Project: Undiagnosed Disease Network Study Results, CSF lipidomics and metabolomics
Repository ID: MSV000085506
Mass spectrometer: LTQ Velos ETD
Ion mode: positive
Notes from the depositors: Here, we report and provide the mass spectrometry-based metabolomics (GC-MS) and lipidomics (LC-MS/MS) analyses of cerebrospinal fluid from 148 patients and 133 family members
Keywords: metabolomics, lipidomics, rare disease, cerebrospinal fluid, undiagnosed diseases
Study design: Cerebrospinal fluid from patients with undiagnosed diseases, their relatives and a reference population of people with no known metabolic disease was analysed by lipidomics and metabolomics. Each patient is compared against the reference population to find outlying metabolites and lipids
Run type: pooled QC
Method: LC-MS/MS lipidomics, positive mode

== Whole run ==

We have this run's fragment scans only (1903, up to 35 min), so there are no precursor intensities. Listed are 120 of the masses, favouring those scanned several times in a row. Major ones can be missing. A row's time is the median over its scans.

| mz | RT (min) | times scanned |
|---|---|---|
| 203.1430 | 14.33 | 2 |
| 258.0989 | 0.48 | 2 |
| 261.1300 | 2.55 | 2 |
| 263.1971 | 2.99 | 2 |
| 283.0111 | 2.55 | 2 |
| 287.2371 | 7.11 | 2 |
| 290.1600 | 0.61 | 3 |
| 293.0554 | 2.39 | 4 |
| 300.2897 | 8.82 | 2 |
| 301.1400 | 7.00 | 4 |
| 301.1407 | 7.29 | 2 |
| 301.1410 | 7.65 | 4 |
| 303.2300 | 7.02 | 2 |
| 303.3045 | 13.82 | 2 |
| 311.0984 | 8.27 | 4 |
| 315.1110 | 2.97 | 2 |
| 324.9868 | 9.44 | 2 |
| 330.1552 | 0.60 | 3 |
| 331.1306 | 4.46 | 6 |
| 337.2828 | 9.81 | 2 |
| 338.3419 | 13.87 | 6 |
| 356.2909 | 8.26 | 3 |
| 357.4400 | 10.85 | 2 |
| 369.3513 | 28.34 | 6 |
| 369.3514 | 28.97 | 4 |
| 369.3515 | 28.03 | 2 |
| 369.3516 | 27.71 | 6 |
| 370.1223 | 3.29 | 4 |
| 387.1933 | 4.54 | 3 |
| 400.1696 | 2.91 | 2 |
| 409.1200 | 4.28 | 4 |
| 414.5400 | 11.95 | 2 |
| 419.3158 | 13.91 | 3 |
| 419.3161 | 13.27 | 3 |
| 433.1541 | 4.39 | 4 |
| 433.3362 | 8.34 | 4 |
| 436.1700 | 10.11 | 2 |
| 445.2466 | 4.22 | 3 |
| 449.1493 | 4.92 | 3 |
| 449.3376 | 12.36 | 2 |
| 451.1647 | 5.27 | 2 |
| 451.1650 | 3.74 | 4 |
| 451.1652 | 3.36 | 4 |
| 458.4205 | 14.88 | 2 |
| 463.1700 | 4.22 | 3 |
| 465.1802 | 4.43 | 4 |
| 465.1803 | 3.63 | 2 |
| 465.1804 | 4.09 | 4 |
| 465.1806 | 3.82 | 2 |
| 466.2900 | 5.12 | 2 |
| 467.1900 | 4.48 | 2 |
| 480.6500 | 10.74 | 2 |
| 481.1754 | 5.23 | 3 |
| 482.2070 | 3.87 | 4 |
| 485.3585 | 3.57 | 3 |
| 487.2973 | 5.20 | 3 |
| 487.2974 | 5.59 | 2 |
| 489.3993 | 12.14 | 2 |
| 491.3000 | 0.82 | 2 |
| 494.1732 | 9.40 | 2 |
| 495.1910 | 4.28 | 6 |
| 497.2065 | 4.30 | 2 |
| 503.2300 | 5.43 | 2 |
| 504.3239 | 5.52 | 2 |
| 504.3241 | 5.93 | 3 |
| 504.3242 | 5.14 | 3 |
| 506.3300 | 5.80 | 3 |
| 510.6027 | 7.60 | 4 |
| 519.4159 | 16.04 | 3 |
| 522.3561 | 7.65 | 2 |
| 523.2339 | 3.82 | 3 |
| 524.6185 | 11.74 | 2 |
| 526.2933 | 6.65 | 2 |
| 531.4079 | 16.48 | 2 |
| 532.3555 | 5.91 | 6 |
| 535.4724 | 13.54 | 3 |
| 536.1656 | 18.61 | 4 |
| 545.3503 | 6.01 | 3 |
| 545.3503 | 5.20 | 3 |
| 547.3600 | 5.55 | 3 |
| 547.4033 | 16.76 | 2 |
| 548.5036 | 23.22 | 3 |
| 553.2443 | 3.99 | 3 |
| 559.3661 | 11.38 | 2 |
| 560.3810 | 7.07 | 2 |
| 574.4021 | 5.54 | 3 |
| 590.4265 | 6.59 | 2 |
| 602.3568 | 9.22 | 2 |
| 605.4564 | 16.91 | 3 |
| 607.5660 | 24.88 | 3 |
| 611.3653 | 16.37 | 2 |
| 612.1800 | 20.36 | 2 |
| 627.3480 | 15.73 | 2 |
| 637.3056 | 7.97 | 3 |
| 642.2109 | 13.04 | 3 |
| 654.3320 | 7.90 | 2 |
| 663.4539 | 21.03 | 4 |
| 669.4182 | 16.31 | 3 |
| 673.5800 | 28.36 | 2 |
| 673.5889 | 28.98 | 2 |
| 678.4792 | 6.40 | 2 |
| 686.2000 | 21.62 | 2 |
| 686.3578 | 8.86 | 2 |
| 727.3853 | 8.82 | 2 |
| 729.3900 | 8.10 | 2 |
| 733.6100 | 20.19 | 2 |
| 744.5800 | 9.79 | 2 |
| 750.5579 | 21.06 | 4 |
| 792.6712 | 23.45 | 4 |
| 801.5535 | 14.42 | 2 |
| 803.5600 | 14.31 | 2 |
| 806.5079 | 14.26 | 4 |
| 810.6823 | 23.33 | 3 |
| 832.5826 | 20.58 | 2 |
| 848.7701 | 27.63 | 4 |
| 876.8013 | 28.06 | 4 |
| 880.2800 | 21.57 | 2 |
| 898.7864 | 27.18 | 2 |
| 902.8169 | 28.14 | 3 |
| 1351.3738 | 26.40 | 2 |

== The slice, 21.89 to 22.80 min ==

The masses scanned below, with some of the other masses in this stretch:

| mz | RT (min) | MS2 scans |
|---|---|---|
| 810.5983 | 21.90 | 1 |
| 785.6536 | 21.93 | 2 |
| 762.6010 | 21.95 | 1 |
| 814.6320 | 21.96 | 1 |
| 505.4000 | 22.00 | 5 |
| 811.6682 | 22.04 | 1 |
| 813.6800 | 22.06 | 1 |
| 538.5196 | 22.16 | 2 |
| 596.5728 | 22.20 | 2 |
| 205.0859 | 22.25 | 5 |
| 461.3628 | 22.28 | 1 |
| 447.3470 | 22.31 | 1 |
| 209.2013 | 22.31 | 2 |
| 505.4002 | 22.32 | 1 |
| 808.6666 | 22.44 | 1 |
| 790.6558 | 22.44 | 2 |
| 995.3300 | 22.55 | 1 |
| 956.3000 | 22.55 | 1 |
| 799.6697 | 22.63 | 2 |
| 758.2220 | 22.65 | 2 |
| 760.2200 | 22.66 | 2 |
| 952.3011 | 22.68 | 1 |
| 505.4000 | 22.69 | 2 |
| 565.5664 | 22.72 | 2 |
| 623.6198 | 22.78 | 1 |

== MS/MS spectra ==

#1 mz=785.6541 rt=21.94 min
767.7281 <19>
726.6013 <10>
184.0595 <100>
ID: Ion formula probably C45H90N2O6P+.

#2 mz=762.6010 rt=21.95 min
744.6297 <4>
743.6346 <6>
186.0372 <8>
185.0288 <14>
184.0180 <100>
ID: Ion formula probably C42H85NO8P+. Much of the strong signal is not assigned to this ion.

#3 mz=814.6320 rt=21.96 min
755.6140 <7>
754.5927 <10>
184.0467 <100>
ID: Ion formula C46H89NO8P+; adduct and structure open. This scan alone may not settle the call.

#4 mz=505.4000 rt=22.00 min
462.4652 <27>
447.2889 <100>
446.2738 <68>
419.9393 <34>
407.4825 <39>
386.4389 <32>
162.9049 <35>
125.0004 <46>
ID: Ion formula probably C30H53N2O4+. This scan alone may not settle the call.

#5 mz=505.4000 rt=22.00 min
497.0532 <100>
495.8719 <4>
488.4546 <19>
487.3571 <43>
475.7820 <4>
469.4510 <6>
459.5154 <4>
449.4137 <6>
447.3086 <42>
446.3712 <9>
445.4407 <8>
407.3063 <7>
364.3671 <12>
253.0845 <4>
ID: Ion formula probably C30H53N2O4+. This scan alone may not settle the call. Much of the strong signal is not assigned to this ion.

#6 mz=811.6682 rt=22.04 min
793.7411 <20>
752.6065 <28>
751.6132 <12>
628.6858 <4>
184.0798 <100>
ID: Ion formula probably C47H92N2O6P+. This scan alone may not settle the call.

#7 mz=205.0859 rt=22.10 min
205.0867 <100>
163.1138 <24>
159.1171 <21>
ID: Ion formula probably C12H13O3+. This scan alone may not settle the call.

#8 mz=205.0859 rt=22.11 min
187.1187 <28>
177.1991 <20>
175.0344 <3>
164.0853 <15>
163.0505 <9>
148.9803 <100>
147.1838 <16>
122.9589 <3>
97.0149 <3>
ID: Ion formula probably C12H13O3+. This scan alone may not settle the call. Much of the strong signal is not assigned to this ion.

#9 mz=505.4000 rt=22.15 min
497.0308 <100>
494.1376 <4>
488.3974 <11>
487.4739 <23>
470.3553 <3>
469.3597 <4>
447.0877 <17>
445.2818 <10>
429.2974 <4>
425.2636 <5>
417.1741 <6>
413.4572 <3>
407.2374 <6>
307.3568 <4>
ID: Ion formula probably C30H53N2O4+. This scan alone may not settle the call. Much of the strong signal is not assigned to this ion.

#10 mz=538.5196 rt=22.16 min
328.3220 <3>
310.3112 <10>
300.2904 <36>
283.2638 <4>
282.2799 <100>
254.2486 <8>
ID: C34H68NO3+; most likely C34H67NO3 as [M+H]+. No structure assigned. Likely class: Fatty Acyls.
Assigned peaks:
m/z 254.2486 C16H32NO+
m/z 282.2799 C18H36NO+
m/z 283.2638 C18H35O2+
m/z 300.2904 C18H38NO2+
m/z 310.3112 C20H40NO+
Chance of each structure for C34H67NO3 [M+H]+:
2-(hexadecanoylamino)ethyl hexadecanoate, CCCCCCCCCCCCCCCC(=O)NCCOC(=O)CCCCCCCCCCCCCCC 0.25
N-hexadecanoyl-N-(2-hydroxyethyl)hexadecanamide, CCCCCCCCCCCCCCCC(=O)N(CCO)C(=O)CCCCCCCCCCCCCCC 0.06
something else 0.69

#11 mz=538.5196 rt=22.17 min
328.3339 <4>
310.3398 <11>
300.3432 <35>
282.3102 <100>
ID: Ion formula probably C34H68NO3+. Much of the strong signal is not assigned to this ion.

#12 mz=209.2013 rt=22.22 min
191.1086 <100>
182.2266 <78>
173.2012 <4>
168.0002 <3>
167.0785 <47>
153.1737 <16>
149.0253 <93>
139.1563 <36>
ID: Ion formula C13H25N2+; adduct and structure open. This scan alone may not settle the call. Much of the strong signal is not assigned to this ion.

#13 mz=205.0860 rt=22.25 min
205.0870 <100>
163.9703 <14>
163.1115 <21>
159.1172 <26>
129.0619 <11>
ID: Ion formula probably C12H13O3+. This scan alone may not settle the call.

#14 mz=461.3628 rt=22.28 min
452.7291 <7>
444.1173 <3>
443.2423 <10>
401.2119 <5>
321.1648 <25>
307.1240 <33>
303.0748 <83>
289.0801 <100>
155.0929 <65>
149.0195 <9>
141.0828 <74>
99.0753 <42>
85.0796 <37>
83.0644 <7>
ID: Ion formula C29H49O4+; adduct and structure open. This scan alone may not settle the call. Much of the strong signal is not assigned to this ion.

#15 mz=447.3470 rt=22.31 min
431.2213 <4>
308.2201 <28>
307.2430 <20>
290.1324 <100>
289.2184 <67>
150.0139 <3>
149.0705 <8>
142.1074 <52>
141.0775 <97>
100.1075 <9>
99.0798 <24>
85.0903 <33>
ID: Ion formula probably C28H47O4+. This scan alone may not settle the call. Much of the strong signal is not assigned to this ion.

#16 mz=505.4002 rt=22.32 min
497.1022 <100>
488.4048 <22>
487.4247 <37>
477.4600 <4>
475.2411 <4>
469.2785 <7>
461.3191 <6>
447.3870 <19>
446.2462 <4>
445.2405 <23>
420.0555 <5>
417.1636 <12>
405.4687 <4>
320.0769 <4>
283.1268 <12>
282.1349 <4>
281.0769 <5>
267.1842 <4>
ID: Ion formula probably C30H53N2O4+. This scan alone may not settle the call. Much of the strong signal is not assigned to this ion.

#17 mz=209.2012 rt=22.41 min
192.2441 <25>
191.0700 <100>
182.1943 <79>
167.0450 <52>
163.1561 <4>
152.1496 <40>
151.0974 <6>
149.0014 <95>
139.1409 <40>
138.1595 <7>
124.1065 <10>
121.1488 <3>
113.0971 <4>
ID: Ion formula C13H25N2+; adduct and structure open. This scan alone may not settle the call. Much of the strong signal is not assigned to this ion.

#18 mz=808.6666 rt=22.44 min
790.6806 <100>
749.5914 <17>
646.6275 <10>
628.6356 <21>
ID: Ion formula probably C48H90NO8+. This scan alone may not settle the call. Much of the strong signal is not assigned to this ion.

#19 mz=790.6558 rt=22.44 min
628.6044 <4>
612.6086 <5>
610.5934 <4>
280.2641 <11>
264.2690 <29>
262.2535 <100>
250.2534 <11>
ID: Tentatively the lipid HexCer 42:3;O2 (C48H89NO8, [M+H-H2O]+).
Assigned peaks:
m/z 250.2534 C17H32N+
m/z 262.2535 C18H32N+
m/z 264.2690 C18H34N+
m/z 280.2641 C18H34NO+
m/z 612.6086 C42H78NO+
m/z 628.6044 C42H78NO2+

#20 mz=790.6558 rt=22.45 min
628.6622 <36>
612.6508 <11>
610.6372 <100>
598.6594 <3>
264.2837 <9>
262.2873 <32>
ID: Ion formula C48H88NO7+; adduct and structure open. This scan alone may not settle the call.

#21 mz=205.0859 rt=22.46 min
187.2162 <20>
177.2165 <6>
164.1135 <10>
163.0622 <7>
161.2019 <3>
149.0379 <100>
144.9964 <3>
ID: Ion formula probably C12H13O3+. This scan alone may not settle the call.

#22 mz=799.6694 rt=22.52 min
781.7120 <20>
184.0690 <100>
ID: Ion formula C46H92N2O6P+; adduct and structure open.

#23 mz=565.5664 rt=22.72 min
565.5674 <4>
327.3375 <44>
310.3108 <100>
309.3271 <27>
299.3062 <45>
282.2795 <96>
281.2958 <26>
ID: [M+H]+ of C36H72N2O2; probably N-[2-(hexadecanoylamino)ethyl]octadecanamide, CCCCCCCCCCCCCCCCCC(=O)NCCNC(=O)CCCCCCCCCCCCCCC or a near isomer. Likely class: Fatty Acyls.
Assigned peaks:
m/z 281.2958 C18H37N2+
m/z 282.2795 C18H36NO+
m/z 299.3062 C18H39N2O+
m/z 309.3271 C20H41N2+
m/z 310.3108 C20H40NO+
m/z 327.3375 C20H43N2O+
m/z 565.5674 C36H73N2O2+ precursor

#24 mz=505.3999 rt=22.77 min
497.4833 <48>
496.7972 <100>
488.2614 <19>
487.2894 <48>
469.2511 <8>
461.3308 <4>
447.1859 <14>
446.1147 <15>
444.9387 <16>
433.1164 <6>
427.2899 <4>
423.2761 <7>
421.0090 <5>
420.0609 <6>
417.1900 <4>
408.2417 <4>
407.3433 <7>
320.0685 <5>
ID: Ion formula probably C30H53N2O4+. This scan alone may not settle the call. Much of the strong signal is not assigned to this ion.

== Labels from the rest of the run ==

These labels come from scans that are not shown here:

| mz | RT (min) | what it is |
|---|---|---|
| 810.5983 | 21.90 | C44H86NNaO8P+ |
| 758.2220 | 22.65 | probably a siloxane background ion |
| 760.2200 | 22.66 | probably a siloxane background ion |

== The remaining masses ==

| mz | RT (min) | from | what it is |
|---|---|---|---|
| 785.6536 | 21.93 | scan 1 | tentatively C45H90N2O6P+ |
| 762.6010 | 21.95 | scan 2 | tentatively C42H85NO8P+ (the spectrum may be mixed) |
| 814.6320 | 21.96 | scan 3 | probably C46H89NO8P+ |
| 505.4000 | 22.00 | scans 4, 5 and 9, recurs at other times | tentatively C30H53N2O4+ (perhaps background, or a peak's tail) |
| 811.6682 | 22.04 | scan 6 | tentatively C47H92N2O6P+ |
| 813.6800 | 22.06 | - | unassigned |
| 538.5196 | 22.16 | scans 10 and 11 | probably C34H67NO3 [M+H]+ |
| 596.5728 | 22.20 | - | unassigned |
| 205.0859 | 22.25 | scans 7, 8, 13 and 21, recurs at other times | tentatively C12H13O3+ (perhaps background, or a peak's tail) |
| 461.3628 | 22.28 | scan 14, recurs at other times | probably C29H49O4+ (the spectrum may be mixed) (perhaps background, or a peak's tail) |
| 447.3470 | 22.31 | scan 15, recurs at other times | tentatively C28H47O4+ (the spectrum may be mixed) (perhaps background, or a peak's tail) |
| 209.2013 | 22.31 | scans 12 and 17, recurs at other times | probably C13H25N2+ (the spectrum may be mixed) (perhaps background, or a peak's tail) |
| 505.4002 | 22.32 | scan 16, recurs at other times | tentatively C30H53N2O4+ (the spectrum may be mixed) (perhaps background, or a peak's tail) |
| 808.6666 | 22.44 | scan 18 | tentatively C48H90NO8+ (the spectrum may be mixed) |
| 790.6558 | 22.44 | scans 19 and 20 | tentatively HexCer 42:3;O2, C48H89NO8 [M+H-H2O]+ |
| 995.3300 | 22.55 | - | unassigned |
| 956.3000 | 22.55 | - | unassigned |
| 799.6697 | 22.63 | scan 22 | probably C46H92N2O6P+ |
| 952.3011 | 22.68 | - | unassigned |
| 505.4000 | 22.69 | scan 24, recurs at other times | tentatively C30H53N2O4+ (the spectrum may be mixed) (perhaps background, or a peak's tail) |
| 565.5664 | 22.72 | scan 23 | likely N-[2-(hexadecanoylamino)ethyl]octadecanamide or an isomer, C36H72N2O2 [M+H]+, usually a lab contaminant |
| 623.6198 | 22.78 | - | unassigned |